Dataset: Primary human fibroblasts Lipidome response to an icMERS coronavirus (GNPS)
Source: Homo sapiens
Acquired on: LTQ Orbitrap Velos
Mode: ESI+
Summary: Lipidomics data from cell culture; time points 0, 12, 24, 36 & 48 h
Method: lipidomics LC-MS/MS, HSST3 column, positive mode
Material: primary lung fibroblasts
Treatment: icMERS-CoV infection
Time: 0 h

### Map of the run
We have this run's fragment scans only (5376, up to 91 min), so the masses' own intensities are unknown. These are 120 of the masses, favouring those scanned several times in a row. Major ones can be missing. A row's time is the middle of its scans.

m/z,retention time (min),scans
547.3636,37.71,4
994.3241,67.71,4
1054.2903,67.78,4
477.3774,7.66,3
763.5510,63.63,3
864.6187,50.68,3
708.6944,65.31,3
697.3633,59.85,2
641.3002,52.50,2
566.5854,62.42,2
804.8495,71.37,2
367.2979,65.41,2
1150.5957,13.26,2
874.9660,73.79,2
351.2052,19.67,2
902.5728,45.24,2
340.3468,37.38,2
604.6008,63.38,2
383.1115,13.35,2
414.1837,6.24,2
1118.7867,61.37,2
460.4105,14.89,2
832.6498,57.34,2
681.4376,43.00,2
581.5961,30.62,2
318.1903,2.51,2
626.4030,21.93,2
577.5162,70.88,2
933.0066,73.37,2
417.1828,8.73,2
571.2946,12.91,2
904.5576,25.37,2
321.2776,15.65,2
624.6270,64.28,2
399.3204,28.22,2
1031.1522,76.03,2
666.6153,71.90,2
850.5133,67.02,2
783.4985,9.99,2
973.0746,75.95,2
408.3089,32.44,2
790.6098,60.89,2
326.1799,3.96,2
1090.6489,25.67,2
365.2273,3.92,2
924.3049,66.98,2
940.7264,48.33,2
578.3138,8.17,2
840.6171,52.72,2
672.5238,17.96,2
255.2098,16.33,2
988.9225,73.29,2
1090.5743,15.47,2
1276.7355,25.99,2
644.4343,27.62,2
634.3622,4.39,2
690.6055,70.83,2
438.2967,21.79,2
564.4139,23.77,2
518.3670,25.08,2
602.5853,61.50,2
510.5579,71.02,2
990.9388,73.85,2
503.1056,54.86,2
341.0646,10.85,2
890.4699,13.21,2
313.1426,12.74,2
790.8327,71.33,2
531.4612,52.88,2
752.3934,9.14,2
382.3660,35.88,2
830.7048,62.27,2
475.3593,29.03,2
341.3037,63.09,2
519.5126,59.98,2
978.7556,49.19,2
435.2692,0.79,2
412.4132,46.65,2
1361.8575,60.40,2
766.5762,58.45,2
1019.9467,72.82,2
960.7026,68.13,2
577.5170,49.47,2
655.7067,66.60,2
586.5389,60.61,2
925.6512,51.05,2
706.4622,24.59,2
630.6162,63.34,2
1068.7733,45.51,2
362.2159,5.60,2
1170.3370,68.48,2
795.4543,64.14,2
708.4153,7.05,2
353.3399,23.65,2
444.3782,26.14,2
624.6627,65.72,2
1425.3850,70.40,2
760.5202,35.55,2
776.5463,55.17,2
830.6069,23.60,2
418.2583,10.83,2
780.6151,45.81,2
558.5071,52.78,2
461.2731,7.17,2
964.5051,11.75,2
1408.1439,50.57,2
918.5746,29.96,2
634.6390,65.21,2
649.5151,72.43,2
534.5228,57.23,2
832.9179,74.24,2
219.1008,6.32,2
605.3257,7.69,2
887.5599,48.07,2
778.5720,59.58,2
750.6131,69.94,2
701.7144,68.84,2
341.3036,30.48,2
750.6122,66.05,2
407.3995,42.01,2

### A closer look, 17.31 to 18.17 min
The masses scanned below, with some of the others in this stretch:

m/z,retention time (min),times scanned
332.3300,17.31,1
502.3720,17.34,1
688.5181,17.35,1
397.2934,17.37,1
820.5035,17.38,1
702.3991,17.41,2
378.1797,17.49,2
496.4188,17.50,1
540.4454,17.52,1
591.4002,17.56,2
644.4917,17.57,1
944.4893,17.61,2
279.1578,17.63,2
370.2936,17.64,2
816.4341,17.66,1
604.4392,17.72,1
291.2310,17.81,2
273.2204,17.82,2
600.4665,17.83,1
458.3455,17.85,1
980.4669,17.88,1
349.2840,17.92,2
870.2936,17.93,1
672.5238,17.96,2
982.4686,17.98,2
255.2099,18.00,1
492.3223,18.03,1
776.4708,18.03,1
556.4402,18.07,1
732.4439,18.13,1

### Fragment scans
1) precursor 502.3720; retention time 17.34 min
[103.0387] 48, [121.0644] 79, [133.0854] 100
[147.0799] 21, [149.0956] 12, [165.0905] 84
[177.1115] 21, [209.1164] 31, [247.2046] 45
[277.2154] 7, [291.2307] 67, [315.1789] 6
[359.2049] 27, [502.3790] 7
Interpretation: [M+NH4]+ of C27H48O7; a weak lead is CCCCCCCCCc1ccc(OCCOCCOCCOCCOCCOCCO)cc1 or something close to it. Confidence 0.51. Class: Benzene and substituted derivatives.
Peaks: 359.2049 C18H31O7+; 315.1789 C16H27O6+; 247.2046 C17H27O+; 209.1164 C12H17O3+; 165.0905 C10H13O2+; 149.0956 C10H13O+; 147.0799 C10H11O+; 121.0644 C8H9O+; 103.0387 C4H7O3+
Candidates for C27H48O7 [M+NH4]+, with the chance of each: CCCCCCCCCc1ccc(OCCOCCOCCOCCOCCOCCO)cc1 (32%); CCCCCCC(C)(C)c1ccc(OCCOCCOCCOCCOCCOCCO)cc1 (29%); CCC(C)CCC(CC)c1ccc(OCCOCCOCCOCCOCCOCCO)cc1 (4%); other (35%)

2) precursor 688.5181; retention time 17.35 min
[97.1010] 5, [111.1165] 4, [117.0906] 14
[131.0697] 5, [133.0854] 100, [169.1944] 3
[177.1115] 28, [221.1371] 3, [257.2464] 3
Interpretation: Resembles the [M+NH4]+ spectrum of Polidocanol (CCCCCCCCCCCCOCCOCCOCCOCCOCCOCCOCCOCCOCCO, m/z 600.4681); the precursor differs by +C4H8O2. That gives C34H70O12 ([M+NH4]+). The link is tentative.
Peaks: 257.2464 C16H33O2+; 221.1371 C10H21O5+; 177.1115 C8H17O4+; 169.1944 C12H25+; 133.0854 C6H13O3+; 131.0697 C6H11O3+; 117.0906 C6H13O2+; 111.1165 C8H15+; 97.1010 C7H13+

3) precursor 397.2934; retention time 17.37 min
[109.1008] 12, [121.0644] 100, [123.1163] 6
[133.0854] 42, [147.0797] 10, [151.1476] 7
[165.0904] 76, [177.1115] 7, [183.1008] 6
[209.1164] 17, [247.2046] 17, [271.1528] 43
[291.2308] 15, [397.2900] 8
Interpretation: [M+H]+ of C23H40O5; a weak lead is nonoxynol 4, CCCCCCCCCc1ccc(OCCOCCOCCOCCO)cc1 or something close to it. Confidence 0.51.
Peaks: 397.2900 precursor; 291.2308 C19H31O2+; 271.1528 C14H23O5+; 247.2046 C17H27O+; 209.1164 C12H17O3+; 183.1008 C10H15O3+; 165.0904 C10H13O2+; 151.1476 C11H19+; 147.0797 C10H11O+; 123.1163 C9H15+; 121.0644 C8H9O+; 109.1008 C8H13+
Candidates for C23H40O5 [M+H]+, with the chance of each: nonoxynol 4, CCCCCCCCCc1ccc(OCCOCCOCCOCCO)cc1 (5%); CCCCCCC(C)(C)c1ccc(OCCOCCOCCOCCO)cc1 (5%); other (90%)

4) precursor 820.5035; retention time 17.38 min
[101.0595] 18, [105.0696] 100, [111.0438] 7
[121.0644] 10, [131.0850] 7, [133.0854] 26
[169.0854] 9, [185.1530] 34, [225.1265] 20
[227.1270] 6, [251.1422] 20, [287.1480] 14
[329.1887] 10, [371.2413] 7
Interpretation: Small ions: 133.0854 C6H13O3+, 131.0850 C10H11+, 121.0644 C8H9O+, 111.0438 C6H7O2+, 105.0696 C8H9+, 101.0595 C5H9O2+. Possible markers: 133.0854 (polyethylene glycol unit).

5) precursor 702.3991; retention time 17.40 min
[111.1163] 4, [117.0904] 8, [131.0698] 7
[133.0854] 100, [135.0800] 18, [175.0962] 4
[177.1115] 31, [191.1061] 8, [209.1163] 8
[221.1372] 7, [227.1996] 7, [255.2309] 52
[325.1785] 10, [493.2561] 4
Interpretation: Ranked ion formulas (unconfirmed): C42H56NO8+ 0.14. Small ions: 135.0800 C9H11O+, 133.0854 C6H13O3+, 131.0698 C6H11O3+. Possible markers: 133.0854 (polyethylene glycol unit).

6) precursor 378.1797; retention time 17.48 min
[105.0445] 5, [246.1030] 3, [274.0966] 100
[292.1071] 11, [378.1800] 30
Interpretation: Ion formula probably C22H24N3O3+. Confidence 0.77.
Peaks: 378.1800 precursor; 292.1071 C17H14N3O2+ (loss of C5H10O); 274.0966 C17H12N3O+; 105.0445 C6H5N2+
Candidates for C22H23N3O3 [M+H]+, with the chance of each: O=C(NCCCCCO)c1c(-c2ccccc2)c(-c2ccccc2)n[nH]c1=O (14%); CCOCCCNC(=O)c1c(-c2ccccc2)c(-c2ccccc2)n[nH]c1=O (4%); CCC(COC)NC(=O)c1ccc(-c2n[nH]c3c2COc2ccccc2-3)cc1 (3%); other (79%)

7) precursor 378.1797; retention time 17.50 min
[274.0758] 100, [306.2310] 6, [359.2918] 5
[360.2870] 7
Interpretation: Ion formula probably C22H24N3O3+. A better scan would help confirm this.

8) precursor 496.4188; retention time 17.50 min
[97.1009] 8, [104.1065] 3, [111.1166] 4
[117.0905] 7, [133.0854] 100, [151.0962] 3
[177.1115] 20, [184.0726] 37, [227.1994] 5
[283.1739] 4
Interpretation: Small ions: 133.0854 C6H13O3+, 117.0905 C6H13O2+, 97.1009 C7H13+. Possible markers: 133.0854 (polyethylene glycol unit).

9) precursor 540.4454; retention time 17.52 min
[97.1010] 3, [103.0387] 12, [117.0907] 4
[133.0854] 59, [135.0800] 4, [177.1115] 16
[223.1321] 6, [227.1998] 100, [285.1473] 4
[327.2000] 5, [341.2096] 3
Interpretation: C28H62NO8+; most likely C28H58O8 as [M+NH4]+. No structure assigned. Confidence 0.75.
Peaks: 327.2000 C14H31O8+; 227.1998 C14H27O2+; 223.1321 C13H19O3+; 117.0907 C6H13O2+; 103.0387 C4H7O3+
Candidates for C28H58O8 [M+NH4]+, with the chance of each: CCCCCCCCCCCCCCOCCOCCOCCOCCOCCOCCOCCO (38%); CCCCCCCCCCCCOCCOCCOCCOCCOCCOCCOCCOCC (5%); other (57%)

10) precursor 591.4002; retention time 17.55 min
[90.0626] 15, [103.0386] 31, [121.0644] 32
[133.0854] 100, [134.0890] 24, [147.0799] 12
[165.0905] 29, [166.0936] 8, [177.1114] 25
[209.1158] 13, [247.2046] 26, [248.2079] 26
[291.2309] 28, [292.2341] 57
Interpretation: Small ions: 133.0854 C6H13O3+, 121.0644 C8H9O+, 103.0386 C4H7O3+. Possible markers: 133.0854 (polyethylene glycol unit).

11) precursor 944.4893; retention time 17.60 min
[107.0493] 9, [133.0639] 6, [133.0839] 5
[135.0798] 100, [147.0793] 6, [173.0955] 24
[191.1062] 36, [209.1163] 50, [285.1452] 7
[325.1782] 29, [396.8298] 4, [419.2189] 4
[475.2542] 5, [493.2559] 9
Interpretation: C57H70NO11+; most likely C57H66O11 as [M+NH4]+. No structure assigned. Confidence 0.83.
Peaks: 493.2559 C30H37O6+; 475.2542 C23H39O10+; 419.2189 C27H31O4+; 325.1782 C21H25O3+; 209.1163 C12H17O3+; 191.1062 C12H15O2+; 173.0955 C12H13O+; 147.0793 C10H11O+; 135.0798 C9H11O+; 133.0639 C9H9O+; 107.0493 C7H7O+
Candidates for C57H66O11 [M+NH4]+, with the chance of each: CC(C)(c1ccc(OCC(O)CO)cc1)c1ccc(OCC(O)COc2ccc(C(C)(C)c3ccc(OCC(O)COc4ccc(C(C)(C)c5ccc(OCC6CO6)cc5)cc4)cc3)cc2)cc1 (in silico) (16%); other (84%)

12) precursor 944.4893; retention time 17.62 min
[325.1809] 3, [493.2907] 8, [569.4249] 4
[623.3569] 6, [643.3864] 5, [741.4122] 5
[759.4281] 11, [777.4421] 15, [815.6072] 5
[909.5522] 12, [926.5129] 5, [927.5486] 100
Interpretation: Ion formula probably C57H70NO11+. A better scan would help confirm this. Some main peaks are unassigned, so the spectrum may be mixed.

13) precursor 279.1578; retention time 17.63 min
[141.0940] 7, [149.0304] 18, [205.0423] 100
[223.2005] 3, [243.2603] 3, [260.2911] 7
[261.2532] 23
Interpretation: Composition C16H23O4+; not identified further. A better scan would help confirm this. Some main peaks are unassigned, so the spectrum may be mixed.

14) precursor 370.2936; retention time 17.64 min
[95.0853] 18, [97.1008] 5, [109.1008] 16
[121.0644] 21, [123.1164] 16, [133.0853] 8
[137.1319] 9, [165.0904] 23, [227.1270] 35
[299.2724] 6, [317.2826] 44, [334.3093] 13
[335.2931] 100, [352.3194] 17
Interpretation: Composition C21H40NO4+; not identified further. Some main peaks are unassigned, so the spectrum may be mixed.

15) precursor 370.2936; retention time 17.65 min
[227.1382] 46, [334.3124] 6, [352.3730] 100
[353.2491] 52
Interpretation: Composition C21H40NO4+; not identified further. A better scan would help confirm this. Some main peaks are unassigned, so the spectrum may be mixed.

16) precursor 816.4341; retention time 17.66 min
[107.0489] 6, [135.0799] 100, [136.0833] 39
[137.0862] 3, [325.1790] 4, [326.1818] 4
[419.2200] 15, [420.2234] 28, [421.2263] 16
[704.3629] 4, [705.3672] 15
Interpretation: Small ions: 135.0799 C9H11O+, 107.0489 C7H7O+.

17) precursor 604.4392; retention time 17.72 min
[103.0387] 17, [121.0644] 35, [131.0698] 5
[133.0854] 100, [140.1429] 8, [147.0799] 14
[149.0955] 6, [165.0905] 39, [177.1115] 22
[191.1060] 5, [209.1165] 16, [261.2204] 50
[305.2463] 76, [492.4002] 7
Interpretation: C32H62NO9+; most likely C32H58O9 as [M+NH4]+. No structure assigned. Confidence 0.92.
Peaks: 305.2463 C20H33O2+; 261.2204 C18H29O+; 209.1165 C12H17O3+; 191.1060 C12H15O2+; 165.0905 C10H13O2+; 149.0955 C10H13O+; 147.0799 C10H11O+; 131.0698 C6H11O3+; 121.0644 C8H9O+; 103.0387 C4H7O3+
Candidates for C32H58O9 [M+NH4]+, with the chance of each: CCCCCCCCCCc1ccc(OCCOCCOCCOCCOCCOCCOCCOCCO)cc1 (in silico) (7%); CCCCCCCC(C)(C)c1ccc(OCCOCCOCCOCCOCCOCCOCCOCCO)cc1 (in silico) (4%); other (89%)

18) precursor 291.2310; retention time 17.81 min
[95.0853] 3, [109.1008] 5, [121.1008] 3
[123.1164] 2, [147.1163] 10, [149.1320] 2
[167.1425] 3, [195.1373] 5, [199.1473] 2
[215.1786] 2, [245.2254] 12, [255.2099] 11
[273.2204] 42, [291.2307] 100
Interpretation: Composition C19H31O2+; not identified further. Confidence 1.00.
Peaks: 291.2307 precursor; 273.2204 C19H29O+ (loss of H2O); 255.2099 C19H27+ (loss of 2 H2O); 245.2254 C18H29+ (loss of CH2O2); 215.1786 C16H23+ (loss of C3H8O2); 195.1373 C12H19O2+ (loss of C7H12); 167.1425 C11H19O+; 149.1320 C11H17+; 147.1163 C11H15+; 123.1164 C9H15+; 121.1008 C9H13+; 109.1008 C8H13+; 95.0853 C7H11+

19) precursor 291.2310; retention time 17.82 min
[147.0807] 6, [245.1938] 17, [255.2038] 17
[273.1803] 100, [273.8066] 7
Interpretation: Composition C19H31O2+; not identified further. A better scan would help confirm this. Some main peaks are unassigned, so the spectrum may be mixed.

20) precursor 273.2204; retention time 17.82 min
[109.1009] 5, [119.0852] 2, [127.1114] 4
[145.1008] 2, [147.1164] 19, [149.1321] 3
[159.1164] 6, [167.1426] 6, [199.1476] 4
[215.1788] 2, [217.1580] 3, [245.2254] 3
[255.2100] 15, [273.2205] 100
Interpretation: Composition C19H29O+; not identified further. Confidence 1.00.
Peaks: 273.2205 precursor; 255.2100 C19H27+ (loss of H2O); 245.2254 C18H29+ (loss of CO); 217.1580 C15H21O+ (loss of C4H8); 215.1788 C16H23+ (loss of C3H6O); 199.1476 C15H19+ (loss of C4H10O); 167.1426 C11H19O+; 159.1164 C12H15+; 149.1321 C11H17+; 147.1164 C11H15+; 145.1008 C11H13+; 127.1114 C8H15O+; 119.0852 C9H11+; 109.1009 C8H13+

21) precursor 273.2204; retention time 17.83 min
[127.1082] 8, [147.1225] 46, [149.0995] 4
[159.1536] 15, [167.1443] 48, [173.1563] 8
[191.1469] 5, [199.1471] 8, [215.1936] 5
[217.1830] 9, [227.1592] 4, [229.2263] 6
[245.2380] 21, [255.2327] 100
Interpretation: Composition C19H29O+; not identified further. A better scan would help confirm this. Some main peaks are unassigned, so the spectrum may be mixed.

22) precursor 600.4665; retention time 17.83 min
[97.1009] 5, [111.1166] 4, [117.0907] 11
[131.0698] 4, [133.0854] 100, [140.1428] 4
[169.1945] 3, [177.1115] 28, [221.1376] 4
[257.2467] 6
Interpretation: [M+NH4]+ of C30H62O10; a weak lead is Polidocanol, CCCCCCCCCCCCOCCOCCOCCOCCOCCOCCOCCOCCOCCO or something close to it. Confidence 0.58. Class: Organooxygen compounds.
Peaks: 257.2467 C16H33O2+; 177.1115 C8H17O4+; 133.0854 C6H13O3+; 117.0907 C6H13O2+; 97.1009 C7H13+

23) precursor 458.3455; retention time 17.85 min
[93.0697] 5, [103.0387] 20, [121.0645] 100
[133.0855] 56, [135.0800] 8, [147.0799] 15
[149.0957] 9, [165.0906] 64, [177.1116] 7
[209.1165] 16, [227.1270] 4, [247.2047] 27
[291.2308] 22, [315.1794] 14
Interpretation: [M+NH4]+ of C25H44O6; a weak lead is CCCCCCC(C)(C)c1ccc(OCCOCCOCCOCCOCCO)cc1 or something close to it. Confidence 0.52. Class: Benzene and substituted derivatives.
Peaks: 315.1794 C16H27O6+; 247.2047 C17H27O+; 209.1165 C12H17O3+; 165.0906 C10H13O2+; 149.0957 C10H13O+; 147.0799 C10H11O+; 135.0800 C9H11O+; 121.0645 C8H9O+; 103.0387 C4H7O3+; 93.0697 C7H9+
Candidates for C25H44O6 [M+NH4]+, with the chance of each: CCCCCCC(C)(C)c1ccc(OCCOCCOCCOCCOCCO)cc1 (25%); CCCCCCCCCc1ccc(OCCOCCOCCOCCOCCO)cc1 (11%); CCCCCC(C)(CC)c1ccc(OCCOCCOCCOCCOCCO)cc1 (4%); CCC(C)CCC(CC)c1ccc(OCCOCCOCCOCCOCCO)cc1 (4%); other (56%)

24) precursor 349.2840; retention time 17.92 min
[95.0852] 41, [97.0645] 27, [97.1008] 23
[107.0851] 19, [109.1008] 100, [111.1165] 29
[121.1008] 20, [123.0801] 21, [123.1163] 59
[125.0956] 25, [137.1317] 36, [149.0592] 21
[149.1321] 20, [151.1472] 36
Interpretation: Small ions: 151.1472 C11H19+, 149.1321 C11H17+, 137.1317 C10H17+, 125.0956 C8H13O+, 123.1163 C9H15+, 123.0801 C8H11O+, 121.1008 C9H13+, 111.1165 C8H15+, 109.1008 C8H13+, 107.0851 C8H11+, 97.1008 C7H13+, 97.0645 C6H9O+, 95.0852 C7H11+.

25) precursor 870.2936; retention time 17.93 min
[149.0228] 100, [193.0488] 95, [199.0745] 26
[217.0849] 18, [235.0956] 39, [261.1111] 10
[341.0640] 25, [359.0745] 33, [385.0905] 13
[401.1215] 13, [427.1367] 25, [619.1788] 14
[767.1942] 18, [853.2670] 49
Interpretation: Ion formula probably C46H48NO16+. Confidence 0.66.
Peaks: 853.2670 C46H45O16+ (loss of NH3); 767.1942 C41H35O15+; 619.1788 C33H31O12+; 427.1367 C23H23O8+; 401.1215 C21H21O8+; 385.0905 C20H17O8+; 359.0745 C18H15O8+; 341.0640 C18H13O7+; 261.1111 C15H17O4+; 235.0956 C13H15O4+; 217.0849 C13H13O3+; 199.0745 C13H11O2+; 193.0488 C10H9O4+; 149.0228 C8H5O3+

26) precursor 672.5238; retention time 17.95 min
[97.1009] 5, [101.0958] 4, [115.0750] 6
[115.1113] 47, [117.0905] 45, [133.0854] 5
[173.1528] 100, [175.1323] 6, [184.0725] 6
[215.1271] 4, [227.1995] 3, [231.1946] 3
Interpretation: C34H74NO11+; most likely C34H70O11 as [M+NH4]+. No structure assigned. Confidence 0.94. Class: Organooxygen compounds.
Peaks: 175.1323 C9H19O3+; 173.1528 C10H21O2+; 133.0854 C6H13O3+; 117.0905 C6H13O2+; 115.1113 C7H15O+; 115.0750 C6H11O2+; 97.1009 C7H13+
Candidates for C34H70O11 [M+NH4]+, with the chance of each: CCCCOC(C)COC(C)COC(C)COC(C)COC(C)COC(C)COC(C)COC(C)COC(C)COC(C)CO (15%); CCCCOCC(C)OCC(C)OCC(C)OCC(C)OCC(C)OCC(C)OCC(C)OCC(C)OCC(C)OCC(C)O (in silico) (12%); other (73%)

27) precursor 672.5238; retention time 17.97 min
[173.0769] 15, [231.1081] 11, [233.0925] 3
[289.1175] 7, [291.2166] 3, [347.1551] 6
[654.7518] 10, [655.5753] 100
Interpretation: Composition C34H74NO11+; not identified further. A better scan would help confirm this. Some main peaks are unassigned, so the spectrum may be mixed.

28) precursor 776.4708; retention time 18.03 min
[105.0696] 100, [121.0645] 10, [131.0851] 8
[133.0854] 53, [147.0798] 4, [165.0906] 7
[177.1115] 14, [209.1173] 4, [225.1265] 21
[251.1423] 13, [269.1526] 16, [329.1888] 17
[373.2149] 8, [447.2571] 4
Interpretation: Small ions: 133.0854 C6H13O3+, 131.0851 C10H11+, 121.0645 C8H9O+, 105.0696 C8H9+. Possible markers: 133.0854 (polyethylene glycol unit).

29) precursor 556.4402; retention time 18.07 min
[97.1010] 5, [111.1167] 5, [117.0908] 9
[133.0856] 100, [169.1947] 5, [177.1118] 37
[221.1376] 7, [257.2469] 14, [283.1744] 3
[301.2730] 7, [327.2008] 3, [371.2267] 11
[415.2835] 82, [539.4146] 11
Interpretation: [M+NH4]+ of C28H58O9; probably Octaethylene glycol monododecyl ether, CCCCCCCCCCCCOCCOCCOCCOCCOCCOCCOCCOCCO or a near isomer. Confidence 0.71. Class: Organooxygen compounds.
Peaks: 539.4146 C28H59O9+ (loss of NH3); 371.2267 C16H35O9+; 301.2730 C18H37O3+; 257.2469 C16H33O2+; 221.1376 C10H21O5+; 177.1118 C8H17O4+; 169.1947 C12H25+; 133.0856 C6H13O3+; 117.0908 C6H13O2+; 111.1167 C8H15+; 97.1010 C7H13+

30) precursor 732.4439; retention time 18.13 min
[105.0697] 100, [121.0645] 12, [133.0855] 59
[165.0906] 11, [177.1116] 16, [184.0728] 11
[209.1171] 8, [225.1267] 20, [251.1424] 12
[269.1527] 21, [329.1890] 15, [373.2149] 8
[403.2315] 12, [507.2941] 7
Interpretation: Ranked ion formulas (unconfirmed): C44H62NO8+ 0.35. Small ions: 133.0855 C6H13O3+, 121.0645 C8H9O+, 105.0697 C8H9+. Possible markers: 133.0855 (polyethylene glycol unit).

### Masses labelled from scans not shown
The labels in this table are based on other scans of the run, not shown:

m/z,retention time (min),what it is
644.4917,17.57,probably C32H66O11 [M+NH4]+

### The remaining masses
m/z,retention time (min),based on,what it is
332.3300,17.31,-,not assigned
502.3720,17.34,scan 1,"tentatively CCCCCCCCCc1ccc(OCCOCCOCCOCCOCCOCCO)cc1 or an isomer, C27H48O7 [M+NH4]+, usually a lab contaminant"
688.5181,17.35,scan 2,probably C34H70O12 [M+NH4]+
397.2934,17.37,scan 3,"tentatively nonoxynol 4 or an isomer, C23H40O5 [M+H]+, usually a lab contaminant"
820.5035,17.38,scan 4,not assigned
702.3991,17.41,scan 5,not assigned
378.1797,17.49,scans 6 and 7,tentatively C22H24N3O3+
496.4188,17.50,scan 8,not assigned
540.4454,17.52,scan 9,probably C28H58O8 [M+NH4]+
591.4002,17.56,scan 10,not assigned
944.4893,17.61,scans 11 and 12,probably C57H66O11 [M+NH4]+
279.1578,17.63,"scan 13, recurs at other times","probably C16H23O4+ (the spectrum may be mixed) (perhaps background, or a peak's tail)"
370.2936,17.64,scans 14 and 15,probably C21H40NO4+ (the spectrum may be mixed)
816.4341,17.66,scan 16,not assigned
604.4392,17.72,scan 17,probably C32H58O9 [M+NH4]+
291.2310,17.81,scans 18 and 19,C19H31O2+
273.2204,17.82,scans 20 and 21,C19H29O+
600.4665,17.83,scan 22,"tentatively Polidocanol or an isomer, C30H62O10 [M+NH4]+, usually a lab contaminant"
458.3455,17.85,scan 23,"tentatively CCCCCCC(C)(C)c1ccc(OCCOCCOCCOCCOCCO)cc1 or an isomer, C25H44O6 [M+NH4]+, usually a lab contaminant"
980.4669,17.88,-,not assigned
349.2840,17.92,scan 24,not assigned
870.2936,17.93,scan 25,tentatively C46H48NO16+
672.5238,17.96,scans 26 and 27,probably C34H70O11 [M+NH4]+
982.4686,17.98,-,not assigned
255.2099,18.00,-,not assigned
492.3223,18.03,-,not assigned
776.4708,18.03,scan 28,not assigned
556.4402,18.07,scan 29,"likely Octaethylene glycol monododecyl ether or an isomer, C28H58O9 [M+NH4]+, usually a lab contaminant"
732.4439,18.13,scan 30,not assigned